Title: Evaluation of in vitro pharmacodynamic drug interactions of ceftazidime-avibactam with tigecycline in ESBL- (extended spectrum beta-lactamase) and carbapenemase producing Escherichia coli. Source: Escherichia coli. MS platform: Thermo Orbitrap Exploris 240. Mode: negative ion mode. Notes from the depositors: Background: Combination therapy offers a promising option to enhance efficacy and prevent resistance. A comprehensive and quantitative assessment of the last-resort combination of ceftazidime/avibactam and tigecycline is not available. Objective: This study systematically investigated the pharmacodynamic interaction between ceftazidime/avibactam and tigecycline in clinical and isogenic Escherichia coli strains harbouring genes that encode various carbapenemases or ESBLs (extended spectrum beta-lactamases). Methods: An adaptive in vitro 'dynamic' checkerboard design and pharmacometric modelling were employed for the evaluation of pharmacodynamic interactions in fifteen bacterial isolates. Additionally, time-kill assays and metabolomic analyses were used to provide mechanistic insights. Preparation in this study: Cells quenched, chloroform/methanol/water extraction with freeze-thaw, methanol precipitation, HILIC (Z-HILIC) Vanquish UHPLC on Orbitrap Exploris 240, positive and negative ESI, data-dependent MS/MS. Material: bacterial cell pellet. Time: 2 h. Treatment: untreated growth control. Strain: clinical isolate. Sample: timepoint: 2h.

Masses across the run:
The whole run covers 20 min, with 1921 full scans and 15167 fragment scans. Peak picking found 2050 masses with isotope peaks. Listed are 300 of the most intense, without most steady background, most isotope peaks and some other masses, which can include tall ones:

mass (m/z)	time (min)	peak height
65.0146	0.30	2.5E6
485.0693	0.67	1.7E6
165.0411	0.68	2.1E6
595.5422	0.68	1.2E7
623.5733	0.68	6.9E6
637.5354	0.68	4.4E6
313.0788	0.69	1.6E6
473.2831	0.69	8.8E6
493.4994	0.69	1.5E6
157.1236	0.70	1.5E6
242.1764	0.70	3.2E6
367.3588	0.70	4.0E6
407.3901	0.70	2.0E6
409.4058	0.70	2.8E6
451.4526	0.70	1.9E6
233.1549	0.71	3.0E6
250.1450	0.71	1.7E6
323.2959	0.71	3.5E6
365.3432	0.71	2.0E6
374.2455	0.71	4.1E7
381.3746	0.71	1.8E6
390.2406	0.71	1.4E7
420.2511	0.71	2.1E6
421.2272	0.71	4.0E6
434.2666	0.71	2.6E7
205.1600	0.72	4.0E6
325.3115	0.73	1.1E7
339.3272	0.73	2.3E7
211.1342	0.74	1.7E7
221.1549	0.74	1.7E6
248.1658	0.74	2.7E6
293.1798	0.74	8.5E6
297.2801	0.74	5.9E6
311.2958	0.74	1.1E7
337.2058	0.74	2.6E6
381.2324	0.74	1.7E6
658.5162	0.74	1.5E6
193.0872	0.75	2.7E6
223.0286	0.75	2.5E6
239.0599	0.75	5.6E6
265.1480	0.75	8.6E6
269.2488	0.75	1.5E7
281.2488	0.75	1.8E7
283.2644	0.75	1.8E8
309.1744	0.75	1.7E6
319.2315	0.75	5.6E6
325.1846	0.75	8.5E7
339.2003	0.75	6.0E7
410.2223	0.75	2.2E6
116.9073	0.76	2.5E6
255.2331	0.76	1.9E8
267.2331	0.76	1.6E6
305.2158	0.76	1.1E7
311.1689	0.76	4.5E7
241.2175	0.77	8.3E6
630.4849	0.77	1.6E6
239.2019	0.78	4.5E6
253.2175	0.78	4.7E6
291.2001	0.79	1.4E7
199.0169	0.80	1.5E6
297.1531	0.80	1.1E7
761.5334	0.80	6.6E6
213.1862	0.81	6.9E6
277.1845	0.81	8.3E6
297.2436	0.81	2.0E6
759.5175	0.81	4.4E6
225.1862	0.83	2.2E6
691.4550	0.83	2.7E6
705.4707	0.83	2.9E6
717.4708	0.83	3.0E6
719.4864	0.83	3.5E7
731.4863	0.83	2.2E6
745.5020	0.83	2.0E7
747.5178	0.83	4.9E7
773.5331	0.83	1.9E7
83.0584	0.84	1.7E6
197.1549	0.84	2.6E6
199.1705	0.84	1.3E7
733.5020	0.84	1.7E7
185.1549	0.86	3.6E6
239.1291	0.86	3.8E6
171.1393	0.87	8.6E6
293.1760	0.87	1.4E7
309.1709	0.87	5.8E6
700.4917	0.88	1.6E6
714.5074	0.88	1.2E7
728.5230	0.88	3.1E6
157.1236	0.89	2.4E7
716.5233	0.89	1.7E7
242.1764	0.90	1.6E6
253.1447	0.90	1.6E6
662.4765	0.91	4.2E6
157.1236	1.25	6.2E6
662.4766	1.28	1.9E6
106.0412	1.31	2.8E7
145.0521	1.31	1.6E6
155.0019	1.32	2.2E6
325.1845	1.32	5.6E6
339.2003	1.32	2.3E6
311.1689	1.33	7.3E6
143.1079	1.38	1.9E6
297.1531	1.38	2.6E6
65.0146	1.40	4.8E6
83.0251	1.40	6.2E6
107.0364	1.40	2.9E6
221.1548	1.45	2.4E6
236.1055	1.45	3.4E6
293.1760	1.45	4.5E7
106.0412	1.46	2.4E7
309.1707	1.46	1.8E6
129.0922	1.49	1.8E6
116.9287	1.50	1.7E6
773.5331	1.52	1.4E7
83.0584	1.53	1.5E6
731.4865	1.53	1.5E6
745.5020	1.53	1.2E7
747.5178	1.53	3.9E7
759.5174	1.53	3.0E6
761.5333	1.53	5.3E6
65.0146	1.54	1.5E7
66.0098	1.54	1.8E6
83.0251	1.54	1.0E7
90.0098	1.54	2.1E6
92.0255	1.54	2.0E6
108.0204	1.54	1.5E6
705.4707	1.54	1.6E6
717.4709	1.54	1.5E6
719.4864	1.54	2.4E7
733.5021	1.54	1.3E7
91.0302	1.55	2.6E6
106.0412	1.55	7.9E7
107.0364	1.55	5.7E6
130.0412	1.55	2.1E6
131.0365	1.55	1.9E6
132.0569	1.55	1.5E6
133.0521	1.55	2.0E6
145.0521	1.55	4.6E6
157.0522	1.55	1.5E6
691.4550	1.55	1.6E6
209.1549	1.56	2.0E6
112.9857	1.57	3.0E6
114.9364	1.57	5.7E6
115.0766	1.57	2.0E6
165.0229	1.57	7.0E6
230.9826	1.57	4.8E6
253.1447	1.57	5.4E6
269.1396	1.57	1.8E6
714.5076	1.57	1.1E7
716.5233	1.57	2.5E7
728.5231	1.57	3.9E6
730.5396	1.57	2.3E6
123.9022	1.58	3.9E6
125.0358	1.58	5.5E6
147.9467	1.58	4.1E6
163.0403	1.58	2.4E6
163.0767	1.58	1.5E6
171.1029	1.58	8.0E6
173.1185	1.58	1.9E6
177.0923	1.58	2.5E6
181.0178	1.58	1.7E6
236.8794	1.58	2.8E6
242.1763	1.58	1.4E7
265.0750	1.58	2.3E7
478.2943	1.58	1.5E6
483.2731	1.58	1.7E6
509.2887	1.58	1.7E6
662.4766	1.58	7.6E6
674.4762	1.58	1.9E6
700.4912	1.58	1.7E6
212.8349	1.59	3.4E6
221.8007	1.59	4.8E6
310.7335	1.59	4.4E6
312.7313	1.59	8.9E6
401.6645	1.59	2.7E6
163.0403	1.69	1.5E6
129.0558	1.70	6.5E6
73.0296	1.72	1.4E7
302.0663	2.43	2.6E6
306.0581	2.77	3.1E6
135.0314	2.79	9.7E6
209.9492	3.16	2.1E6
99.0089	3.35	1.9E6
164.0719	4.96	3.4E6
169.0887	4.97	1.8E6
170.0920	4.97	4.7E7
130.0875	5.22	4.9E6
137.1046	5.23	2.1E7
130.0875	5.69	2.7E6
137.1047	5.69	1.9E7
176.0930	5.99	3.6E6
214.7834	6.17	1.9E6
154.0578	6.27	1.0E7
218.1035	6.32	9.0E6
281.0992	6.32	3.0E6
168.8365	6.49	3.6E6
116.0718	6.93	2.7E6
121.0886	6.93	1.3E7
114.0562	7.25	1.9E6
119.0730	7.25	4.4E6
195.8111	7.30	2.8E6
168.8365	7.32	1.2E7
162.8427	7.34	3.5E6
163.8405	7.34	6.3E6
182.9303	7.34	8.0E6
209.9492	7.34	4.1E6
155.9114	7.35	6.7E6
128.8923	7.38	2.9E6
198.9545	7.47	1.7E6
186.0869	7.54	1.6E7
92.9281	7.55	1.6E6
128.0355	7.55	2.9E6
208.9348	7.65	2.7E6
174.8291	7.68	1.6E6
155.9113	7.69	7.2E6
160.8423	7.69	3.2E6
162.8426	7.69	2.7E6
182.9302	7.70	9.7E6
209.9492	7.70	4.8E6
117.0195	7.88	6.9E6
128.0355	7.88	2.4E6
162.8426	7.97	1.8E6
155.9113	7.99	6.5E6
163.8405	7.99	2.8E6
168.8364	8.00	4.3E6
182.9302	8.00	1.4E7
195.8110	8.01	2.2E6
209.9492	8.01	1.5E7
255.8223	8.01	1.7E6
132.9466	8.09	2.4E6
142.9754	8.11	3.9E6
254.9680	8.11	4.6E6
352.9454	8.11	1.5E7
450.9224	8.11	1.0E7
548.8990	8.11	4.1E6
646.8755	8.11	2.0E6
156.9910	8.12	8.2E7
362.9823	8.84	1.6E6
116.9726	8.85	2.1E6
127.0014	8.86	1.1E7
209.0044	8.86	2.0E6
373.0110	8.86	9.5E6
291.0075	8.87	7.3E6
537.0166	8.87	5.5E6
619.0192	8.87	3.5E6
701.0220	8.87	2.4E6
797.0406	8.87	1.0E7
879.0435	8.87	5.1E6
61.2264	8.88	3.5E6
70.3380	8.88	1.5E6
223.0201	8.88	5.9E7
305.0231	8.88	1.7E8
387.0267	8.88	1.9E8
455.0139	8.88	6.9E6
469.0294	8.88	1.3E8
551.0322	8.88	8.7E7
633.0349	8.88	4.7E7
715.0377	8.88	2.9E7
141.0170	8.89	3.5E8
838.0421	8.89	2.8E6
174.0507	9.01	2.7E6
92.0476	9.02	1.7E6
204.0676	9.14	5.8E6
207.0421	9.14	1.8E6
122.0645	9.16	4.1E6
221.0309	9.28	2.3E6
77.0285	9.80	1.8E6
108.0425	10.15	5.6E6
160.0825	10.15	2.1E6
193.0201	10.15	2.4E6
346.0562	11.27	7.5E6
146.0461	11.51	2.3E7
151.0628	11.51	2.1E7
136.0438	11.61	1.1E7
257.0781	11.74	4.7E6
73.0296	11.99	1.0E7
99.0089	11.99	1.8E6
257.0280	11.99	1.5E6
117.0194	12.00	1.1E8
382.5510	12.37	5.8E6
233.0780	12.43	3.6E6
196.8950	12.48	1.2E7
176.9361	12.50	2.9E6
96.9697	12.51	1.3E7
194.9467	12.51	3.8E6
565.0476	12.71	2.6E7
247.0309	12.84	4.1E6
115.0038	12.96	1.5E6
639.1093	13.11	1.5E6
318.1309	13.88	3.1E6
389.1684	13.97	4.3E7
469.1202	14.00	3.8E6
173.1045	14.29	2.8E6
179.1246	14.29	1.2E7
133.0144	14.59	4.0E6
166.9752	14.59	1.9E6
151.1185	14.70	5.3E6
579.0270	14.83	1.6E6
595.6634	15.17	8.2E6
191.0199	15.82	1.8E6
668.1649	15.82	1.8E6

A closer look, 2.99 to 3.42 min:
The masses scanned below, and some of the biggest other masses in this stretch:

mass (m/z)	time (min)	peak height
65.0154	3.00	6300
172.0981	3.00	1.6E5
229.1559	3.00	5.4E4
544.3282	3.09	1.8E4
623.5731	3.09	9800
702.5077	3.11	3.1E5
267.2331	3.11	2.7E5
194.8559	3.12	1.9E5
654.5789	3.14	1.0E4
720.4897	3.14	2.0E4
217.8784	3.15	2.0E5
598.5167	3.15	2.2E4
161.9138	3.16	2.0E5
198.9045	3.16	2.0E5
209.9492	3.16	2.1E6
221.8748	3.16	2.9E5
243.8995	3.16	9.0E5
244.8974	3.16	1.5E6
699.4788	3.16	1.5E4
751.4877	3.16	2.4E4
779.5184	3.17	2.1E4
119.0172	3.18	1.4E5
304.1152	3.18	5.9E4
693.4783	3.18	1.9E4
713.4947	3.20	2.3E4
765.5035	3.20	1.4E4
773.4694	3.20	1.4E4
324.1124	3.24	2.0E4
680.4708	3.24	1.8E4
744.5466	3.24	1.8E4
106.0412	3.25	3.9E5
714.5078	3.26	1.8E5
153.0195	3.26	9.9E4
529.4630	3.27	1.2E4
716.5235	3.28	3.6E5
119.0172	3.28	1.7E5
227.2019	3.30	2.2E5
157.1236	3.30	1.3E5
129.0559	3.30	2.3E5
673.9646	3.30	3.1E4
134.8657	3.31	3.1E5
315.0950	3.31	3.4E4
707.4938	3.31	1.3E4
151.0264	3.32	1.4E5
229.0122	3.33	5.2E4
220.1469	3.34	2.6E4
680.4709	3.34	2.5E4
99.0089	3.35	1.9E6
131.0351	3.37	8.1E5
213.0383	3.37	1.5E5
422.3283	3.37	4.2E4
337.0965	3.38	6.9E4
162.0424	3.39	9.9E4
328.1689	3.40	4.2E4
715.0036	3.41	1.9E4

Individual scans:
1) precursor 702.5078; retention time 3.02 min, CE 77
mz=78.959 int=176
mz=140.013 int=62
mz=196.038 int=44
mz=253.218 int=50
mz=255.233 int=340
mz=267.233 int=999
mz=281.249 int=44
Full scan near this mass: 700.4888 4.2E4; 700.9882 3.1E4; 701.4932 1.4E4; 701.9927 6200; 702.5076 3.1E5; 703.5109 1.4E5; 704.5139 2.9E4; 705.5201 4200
Lipid: PE 16:0_17:1 (C38H74NO8P, [M-H]-). Chain lengths come from the fragments; sn-positions and double-bond positions are open.
Assigned peaks:
  78.959 O3P-
  140.013 C2H7NO4P-
  196.038 C5H11NO5P-
  253.218 C16H29O2-
  255.233 C16H31O2-
  267.233 C17H31O2-
  281.249 C18H33O2-

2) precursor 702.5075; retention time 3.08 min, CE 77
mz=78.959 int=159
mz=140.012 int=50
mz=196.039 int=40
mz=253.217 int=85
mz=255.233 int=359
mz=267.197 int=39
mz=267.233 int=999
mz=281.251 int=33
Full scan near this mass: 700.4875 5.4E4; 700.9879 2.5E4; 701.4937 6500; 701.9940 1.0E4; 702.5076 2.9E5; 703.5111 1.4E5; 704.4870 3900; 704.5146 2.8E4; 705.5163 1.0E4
[M-H]- of PE 16:0_17:1, C38H74NO8P (rule-based lipid annotation).
Assigned peaks:
  78.959 O3P-
  140.012 C2H7NO4P-
  196.039 C5H11NO5P-
  253.217 C16H29O2-
  255.233 C16H31O2-
  267.233 C17H31O2-

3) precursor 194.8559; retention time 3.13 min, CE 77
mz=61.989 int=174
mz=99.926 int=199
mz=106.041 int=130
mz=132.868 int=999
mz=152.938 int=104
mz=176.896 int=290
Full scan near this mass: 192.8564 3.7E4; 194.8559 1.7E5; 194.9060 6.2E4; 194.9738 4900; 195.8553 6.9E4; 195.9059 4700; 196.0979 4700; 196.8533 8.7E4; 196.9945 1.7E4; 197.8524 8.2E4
Reads as inorganic or metal-containing ion. Confidence 0.80.

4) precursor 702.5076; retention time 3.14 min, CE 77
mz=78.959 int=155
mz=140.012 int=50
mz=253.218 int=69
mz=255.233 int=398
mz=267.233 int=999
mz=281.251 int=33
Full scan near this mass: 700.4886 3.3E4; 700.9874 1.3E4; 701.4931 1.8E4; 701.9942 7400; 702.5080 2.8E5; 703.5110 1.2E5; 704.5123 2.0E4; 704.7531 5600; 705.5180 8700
phosphatidylethanolamine; PE 16:0_17:1; C38H74NO8P; [M-H]-.
Assigned peaks:
  78.959 O3P-
  140.012 C2H7NO4P-
  253.218 C16H29O2-
  255.233 C16H31O2-
  267.233 C17H31O2-

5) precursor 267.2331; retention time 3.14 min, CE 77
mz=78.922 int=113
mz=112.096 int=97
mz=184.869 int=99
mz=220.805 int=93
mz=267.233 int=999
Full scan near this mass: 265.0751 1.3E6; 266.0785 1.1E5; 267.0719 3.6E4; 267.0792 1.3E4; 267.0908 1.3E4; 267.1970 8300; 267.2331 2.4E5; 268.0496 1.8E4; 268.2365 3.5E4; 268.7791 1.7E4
Ion formula probably C17H31O2-.

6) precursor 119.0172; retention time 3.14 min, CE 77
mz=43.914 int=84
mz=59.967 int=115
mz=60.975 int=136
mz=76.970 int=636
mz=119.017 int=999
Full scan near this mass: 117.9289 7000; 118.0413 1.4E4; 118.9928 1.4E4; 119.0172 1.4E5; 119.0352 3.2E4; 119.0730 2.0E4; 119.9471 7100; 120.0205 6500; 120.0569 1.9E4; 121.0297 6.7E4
Ion formula probably C4H7O2S-. Confidence 0.51.
Assigned peaks:
  60.975 CHOS- (C3H6O lost)
  76.970 CHO2S- (C3H6 lost)
  119.017 C4H7O2S- (precursor)

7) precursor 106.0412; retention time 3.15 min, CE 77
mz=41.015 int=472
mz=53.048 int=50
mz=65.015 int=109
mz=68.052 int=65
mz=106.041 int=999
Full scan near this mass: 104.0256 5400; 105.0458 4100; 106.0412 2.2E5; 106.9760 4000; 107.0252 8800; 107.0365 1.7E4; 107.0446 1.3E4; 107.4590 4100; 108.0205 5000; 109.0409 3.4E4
Likely formula C5H5N3 ([M-H]-, ion C5H4N3-). Confidence 0.89.
Assigned peaks:
  65.015 C3HN2- (C2H3N lost)
  106.041 C5H4N3- (precursor)

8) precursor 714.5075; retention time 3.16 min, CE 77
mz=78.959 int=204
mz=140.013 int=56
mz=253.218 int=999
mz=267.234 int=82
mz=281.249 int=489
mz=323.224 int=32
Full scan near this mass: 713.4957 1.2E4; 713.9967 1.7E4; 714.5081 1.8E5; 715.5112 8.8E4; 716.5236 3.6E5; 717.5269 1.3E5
Fragments are those of a phosphatidylethanolamine. Mass fits PE 16:1_18:1, C39H74NO8P, as [M-H]-. Chain lengths come from the fragments; sn-positions and double-bond positions are open.
Assigned peaks:
  78.959 O3P-
  140.013 C2H7NO4P-
  253.218 C16H29O2-
  267.234 C17H31O2-
  281.249 C18H33O2-

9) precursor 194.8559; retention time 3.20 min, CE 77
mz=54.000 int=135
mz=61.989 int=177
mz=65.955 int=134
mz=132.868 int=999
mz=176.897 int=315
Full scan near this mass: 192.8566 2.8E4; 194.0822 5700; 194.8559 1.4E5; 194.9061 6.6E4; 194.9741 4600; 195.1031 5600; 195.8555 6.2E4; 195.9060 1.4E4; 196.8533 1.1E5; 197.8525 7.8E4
Reads as inorganic or metal-containing ion. Confidence 0.80.

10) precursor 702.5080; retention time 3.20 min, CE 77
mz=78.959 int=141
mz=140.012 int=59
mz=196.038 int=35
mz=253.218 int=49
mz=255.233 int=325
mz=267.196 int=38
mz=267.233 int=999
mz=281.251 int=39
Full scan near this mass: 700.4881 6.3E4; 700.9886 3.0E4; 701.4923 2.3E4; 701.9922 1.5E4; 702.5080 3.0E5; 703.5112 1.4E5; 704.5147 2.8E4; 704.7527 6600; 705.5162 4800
[M-H]- of PE 16:0_17:1, C38H74NO8P (rule-based lipid annotation).
Assigned peaks:
  78.959 O3P-
  140.012 C2H7NO4P-
  253.218 C16H29O2-
  255.233 C16H31O2-
  267.233 C17H31O2-

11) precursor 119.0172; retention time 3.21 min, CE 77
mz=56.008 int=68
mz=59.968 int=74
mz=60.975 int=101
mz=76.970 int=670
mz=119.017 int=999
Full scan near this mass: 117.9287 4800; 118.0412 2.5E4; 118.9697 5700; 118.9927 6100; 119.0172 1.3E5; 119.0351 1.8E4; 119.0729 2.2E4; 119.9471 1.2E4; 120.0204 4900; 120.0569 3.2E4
Ion formula probably C4H7O2S-. Confidence 0.51. Class: Sulfonyls.
Assigned peaks:
  60.975 CHOS- (C3H6O lost)
  76.970 CHO2S- (C3H6 lost)
  119.017 C4H7O2S- (precursor)

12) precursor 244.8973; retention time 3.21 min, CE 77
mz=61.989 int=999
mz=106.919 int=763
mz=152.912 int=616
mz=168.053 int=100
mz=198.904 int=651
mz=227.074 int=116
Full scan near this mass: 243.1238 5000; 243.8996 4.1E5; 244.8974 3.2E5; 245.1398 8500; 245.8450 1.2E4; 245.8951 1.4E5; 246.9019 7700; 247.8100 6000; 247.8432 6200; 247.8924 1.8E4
Reads as inorganic or metal-containing ion. Confidence 0.80.

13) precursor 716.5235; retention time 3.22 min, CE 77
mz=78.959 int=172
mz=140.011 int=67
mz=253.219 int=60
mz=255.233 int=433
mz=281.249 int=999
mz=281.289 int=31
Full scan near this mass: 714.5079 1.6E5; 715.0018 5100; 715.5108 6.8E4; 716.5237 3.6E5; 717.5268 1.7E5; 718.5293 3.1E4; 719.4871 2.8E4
phosphatidylethanolamine; PE 16:0_18:1; C39H76NO8P; [M-H]-.
Assigned peaks:
  78.959 O3P-
  140.011 C2H7NO4P-
  255.233 C16H31O2-
  281.249 C18H33O2-

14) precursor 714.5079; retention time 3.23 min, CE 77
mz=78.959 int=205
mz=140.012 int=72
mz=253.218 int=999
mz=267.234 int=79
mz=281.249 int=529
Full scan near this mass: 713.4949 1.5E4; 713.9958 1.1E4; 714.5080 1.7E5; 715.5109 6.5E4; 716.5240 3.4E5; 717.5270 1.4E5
phosphatidylethanolamine; PE 16:1_18:1; C39H74NO8P; [M-H]-. Chain lengths come from the fragments; sn-positions and double-bond positions are open.
Assigned peaks:
  78.959 O3P-
  140.012 C2H7NO4P-
  253.218 C16H29O2-
  281.249 C18H33O2-

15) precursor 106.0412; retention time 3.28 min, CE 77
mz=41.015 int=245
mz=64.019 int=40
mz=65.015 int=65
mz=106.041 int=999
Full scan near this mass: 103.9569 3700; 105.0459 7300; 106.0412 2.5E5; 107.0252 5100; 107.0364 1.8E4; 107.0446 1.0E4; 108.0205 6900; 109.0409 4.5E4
Likely formula C5H5N3 ([M-H]-, ion C5H4N3-). Confidence 0.90.
Chance of each structure for C5H5N3 [M-H]-:
  5-ethynyl-1H-imidazol-2-amine, C#Cc1cnc(N)[nH]1, p=11%
  CC(CC#N)=NC#N (in silico), p=4%
  none of these, p=85%
Assigned peaks:
  64.019 C4H2N- (CH2N2 lost)
  65.015 C3HN2- (C2H3N lost)
  106.041 C5H4N3- (precursor)

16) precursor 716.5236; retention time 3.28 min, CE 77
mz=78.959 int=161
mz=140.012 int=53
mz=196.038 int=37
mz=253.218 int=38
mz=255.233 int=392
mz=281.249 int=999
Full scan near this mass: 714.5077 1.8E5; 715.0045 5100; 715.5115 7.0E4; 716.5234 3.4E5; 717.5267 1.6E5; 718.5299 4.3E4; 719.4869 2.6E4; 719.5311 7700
Lipid: PE 16:0_18:1 (C39H76NO8P, [M-H]-).
Assigned peaks:
  78.959 O3P-
  140.012 C2H7NO4P-
  255.233 C16H31O2-
  281.249 C18H33O2-

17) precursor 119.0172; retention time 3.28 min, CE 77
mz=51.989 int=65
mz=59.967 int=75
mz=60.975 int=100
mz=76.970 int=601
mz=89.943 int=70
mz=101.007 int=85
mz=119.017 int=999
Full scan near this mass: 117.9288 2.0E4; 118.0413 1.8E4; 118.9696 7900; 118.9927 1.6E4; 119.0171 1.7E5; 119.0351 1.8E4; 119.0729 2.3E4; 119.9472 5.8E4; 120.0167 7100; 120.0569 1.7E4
Ion formula probably C4H7O2S-. Confidence 0.51. Class: Sulfonyls.
Assigned peaks:
  60.975 CHOS- (C3H6O lost)
  76.970 CHO2S- (C3H6 lost)
  101.007 C4H5OS- (H2O lost)
  119.017 C4H7O2S- (precursor)

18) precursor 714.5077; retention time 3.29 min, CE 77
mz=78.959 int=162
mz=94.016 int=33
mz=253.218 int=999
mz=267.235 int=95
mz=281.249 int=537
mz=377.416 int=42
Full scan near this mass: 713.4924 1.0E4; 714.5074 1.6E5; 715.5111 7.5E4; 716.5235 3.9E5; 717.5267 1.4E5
Likely formula C39H74NO8P ([M-H]-, ion C39H73NO8P-). Confidence 1.00.
Assigned peaks:
  78.959 O3P-
  253.218 C16H29O2-
  281.249 C18H33O2-
  377.416 C27H53-

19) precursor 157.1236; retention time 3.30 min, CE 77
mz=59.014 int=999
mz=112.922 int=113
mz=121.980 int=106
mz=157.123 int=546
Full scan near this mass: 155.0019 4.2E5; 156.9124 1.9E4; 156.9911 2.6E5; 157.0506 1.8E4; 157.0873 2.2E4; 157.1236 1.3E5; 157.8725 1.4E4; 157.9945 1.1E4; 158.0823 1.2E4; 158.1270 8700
Likely formula C9H18O2 ([M-H]-, ion C9H17O2-). Confidence 0.99.
Chance of each structure for C9H18O2 [M-H]-:
  Heptyl acetate, CCCCCCCOC(C)=O, p=32%
  3,5,5-trimethyl-hexanoic acid, CC(CC(=O)O)CC(C)(C)C, p=5%
  none of these, p=63%
Assigned peaks:
  59.014 C2H3O2- (C7H14 lost)
  157.123 C9H17O2- (precursor)

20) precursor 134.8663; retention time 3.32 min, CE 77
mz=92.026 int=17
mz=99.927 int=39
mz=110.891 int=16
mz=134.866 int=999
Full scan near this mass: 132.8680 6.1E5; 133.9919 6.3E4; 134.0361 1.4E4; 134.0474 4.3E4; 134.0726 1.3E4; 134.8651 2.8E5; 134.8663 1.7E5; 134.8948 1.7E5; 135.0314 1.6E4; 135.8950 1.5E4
Reads as inorganic or metal-containing ion. This scan alone may not settle the call. Confidence 0.78. The spectrum may be mixed.

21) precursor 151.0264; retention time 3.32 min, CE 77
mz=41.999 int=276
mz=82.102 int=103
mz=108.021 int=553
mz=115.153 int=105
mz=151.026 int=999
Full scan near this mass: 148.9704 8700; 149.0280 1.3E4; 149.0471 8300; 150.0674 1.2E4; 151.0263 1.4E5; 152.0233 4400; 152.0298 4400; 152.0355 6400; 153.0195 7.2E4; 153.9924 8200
Composition C5H3N4O2-; not identified further. Confidence 1.00.
Assigned peaks:
  41.999 CNO-
  108.021 C4H2N3O- (HNCO lost)
  151.026 C5H3N4O2- (precursor)

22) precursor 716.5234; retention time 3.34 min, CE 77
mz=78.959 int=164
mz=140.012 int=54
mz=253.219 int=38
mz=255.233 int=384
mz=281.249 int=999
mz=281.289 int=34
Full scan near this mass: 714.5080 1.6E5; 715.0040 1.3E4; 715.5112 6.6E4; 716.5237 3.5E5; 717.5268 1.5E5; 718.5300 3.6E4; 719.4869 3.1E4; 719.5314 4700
Fragments are those of a phosphatidylethanolamine. Mass fits PE 16:0_18:1, C39H76NO8P, as [M-H]-. Double-bond positions are not determined.
Assigned peaks:
  78.959 O3P-
  140.012 C2H7NO4P-
  255.233 C16H31O2-
  281.249 C18H33O2-

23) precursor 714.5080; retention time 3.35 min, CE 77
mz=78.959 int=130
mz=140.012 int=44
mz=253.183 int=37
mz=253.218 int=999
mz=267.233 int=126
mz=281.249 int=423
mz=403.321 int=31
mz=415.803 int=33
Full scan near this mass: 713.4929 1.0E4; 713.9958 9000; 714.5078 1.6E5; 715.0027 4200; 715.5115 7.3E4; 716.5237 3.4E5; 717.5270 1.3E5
PE 16:1_18:1, C39H74NO8P, [M-H]-; phosphatidylethanolamine by its class-specific fragments. Chain lengths come from the fragments; sn-positions and double-bond positions are open.
Assigned peaks:
  78.959 O3P-
  140.012 C2H7NO4P-
  253.218 C16H29O2-
  267.233 C17H31O2-
  281.249 C18H33O2-

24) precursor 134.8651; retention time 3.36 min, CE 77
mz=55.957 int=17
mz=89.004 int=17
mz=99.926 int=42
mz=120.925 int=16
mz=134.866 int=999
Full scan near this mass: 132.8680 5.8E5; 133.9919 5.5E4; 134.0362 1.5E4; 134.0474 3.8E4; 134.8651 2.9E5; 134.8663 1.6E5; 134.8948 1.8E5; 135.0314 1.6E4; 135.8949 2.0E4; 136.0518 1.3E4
Reads as inorganic or metal-containing ion. Confidence 0.65. The spectrum may be mixed.

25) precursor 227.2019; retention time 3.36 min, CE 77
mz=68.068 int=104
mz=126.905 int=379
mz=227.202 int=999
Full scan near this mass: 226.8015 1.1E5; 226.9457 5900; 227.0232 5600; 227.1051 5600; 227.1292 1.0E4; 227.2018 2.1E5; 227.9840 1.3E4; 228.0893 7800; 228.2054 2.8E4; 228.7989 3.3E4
Composition C14H27O2-; not identified further. This scan alone may not settle the call.

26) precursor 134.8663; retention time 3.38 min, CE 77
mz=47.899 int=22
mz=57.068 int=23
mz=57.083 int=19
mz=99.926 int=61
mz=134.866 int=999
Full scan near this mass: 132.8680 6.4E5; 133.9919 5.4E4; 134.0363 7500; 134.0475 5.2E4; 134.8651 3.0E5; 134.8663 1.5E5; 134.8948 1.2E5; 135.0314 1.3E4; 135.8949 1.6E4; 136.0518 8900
Reads as inorganic or metal-containing ion. This scan alone may not settle the call. Confidence 0.78.

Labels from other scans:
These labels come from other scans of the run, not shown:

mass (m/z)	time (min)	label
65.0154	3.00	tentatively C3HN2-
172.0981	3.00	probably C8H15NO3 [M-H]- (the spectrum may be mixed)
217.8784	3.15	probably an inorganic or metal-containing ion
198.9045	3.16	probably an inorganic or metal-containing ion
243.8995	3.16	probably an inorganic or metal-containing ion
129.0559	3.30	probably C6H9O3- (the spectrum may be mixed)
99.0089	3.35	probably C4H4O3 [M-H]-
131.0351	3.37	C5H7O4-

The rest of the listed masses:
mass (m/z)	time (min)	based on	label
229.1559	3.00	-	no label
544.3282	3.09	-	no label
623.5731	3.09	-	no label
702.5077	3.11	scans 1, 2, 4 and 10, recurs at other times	PE 16:0_17:1, C38H74NO8P [M-H]- (perhaps background, or a peak's tail)
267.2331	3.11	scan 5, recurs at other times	tentatively C17H31O2- (perhaps background, or a peak's tail)
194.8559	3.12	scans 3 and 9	probably an inorganic or metal-containing ion
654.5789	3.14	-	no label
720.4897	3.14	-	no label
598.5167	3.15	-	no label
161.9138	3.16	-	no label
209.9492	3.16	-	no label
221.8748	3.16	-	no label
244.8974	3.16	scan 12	probably an inorganic or metal-containing ion
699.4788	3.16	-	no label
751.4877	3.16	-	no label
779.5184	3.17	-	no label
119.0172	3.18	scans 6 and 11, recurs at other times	tentatively C4H7O2S- (perhaps background, or a peak's tail)
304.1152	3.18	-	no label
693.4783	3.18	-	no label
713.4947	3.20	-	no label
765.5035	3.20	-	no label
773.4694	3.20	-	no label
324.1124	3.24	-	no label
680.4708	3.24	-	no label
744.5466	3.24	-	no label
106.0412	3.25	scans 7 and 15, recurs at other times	probably C5H5N3 [M-H]- (perhaps background, or a peak's tail)
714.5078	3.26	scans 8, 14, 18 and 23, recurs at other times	PE 16:1_18:1, C39H74NO8P [M-H]- (perhaps background, or a peak's tail)
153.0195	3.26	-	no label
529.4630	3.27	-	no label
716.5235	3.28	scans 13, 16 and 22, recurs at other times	PE 16:0_18:1, C39H76NO8P [M-H]- (perhaps background, or a peak's tail)
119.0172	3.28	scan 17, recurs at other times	tentatively C4H7O2S- (perhaps background, or a peak's tail)
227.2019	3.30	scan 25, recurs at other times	probably C14H27O2- (perhaps background, or a peak's tail)
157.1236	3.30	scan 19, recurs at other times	probably C9H18O2 [M-H]- (perhaps background, or a peak's tail)
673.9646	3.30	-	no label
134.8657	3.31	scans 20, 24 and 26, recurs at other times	probably an inorganic or metal-containing ion (perhaps background, or a peak's tail)
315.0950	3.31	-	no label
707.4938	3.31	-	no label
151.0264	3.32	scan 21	C5H3N4O2-
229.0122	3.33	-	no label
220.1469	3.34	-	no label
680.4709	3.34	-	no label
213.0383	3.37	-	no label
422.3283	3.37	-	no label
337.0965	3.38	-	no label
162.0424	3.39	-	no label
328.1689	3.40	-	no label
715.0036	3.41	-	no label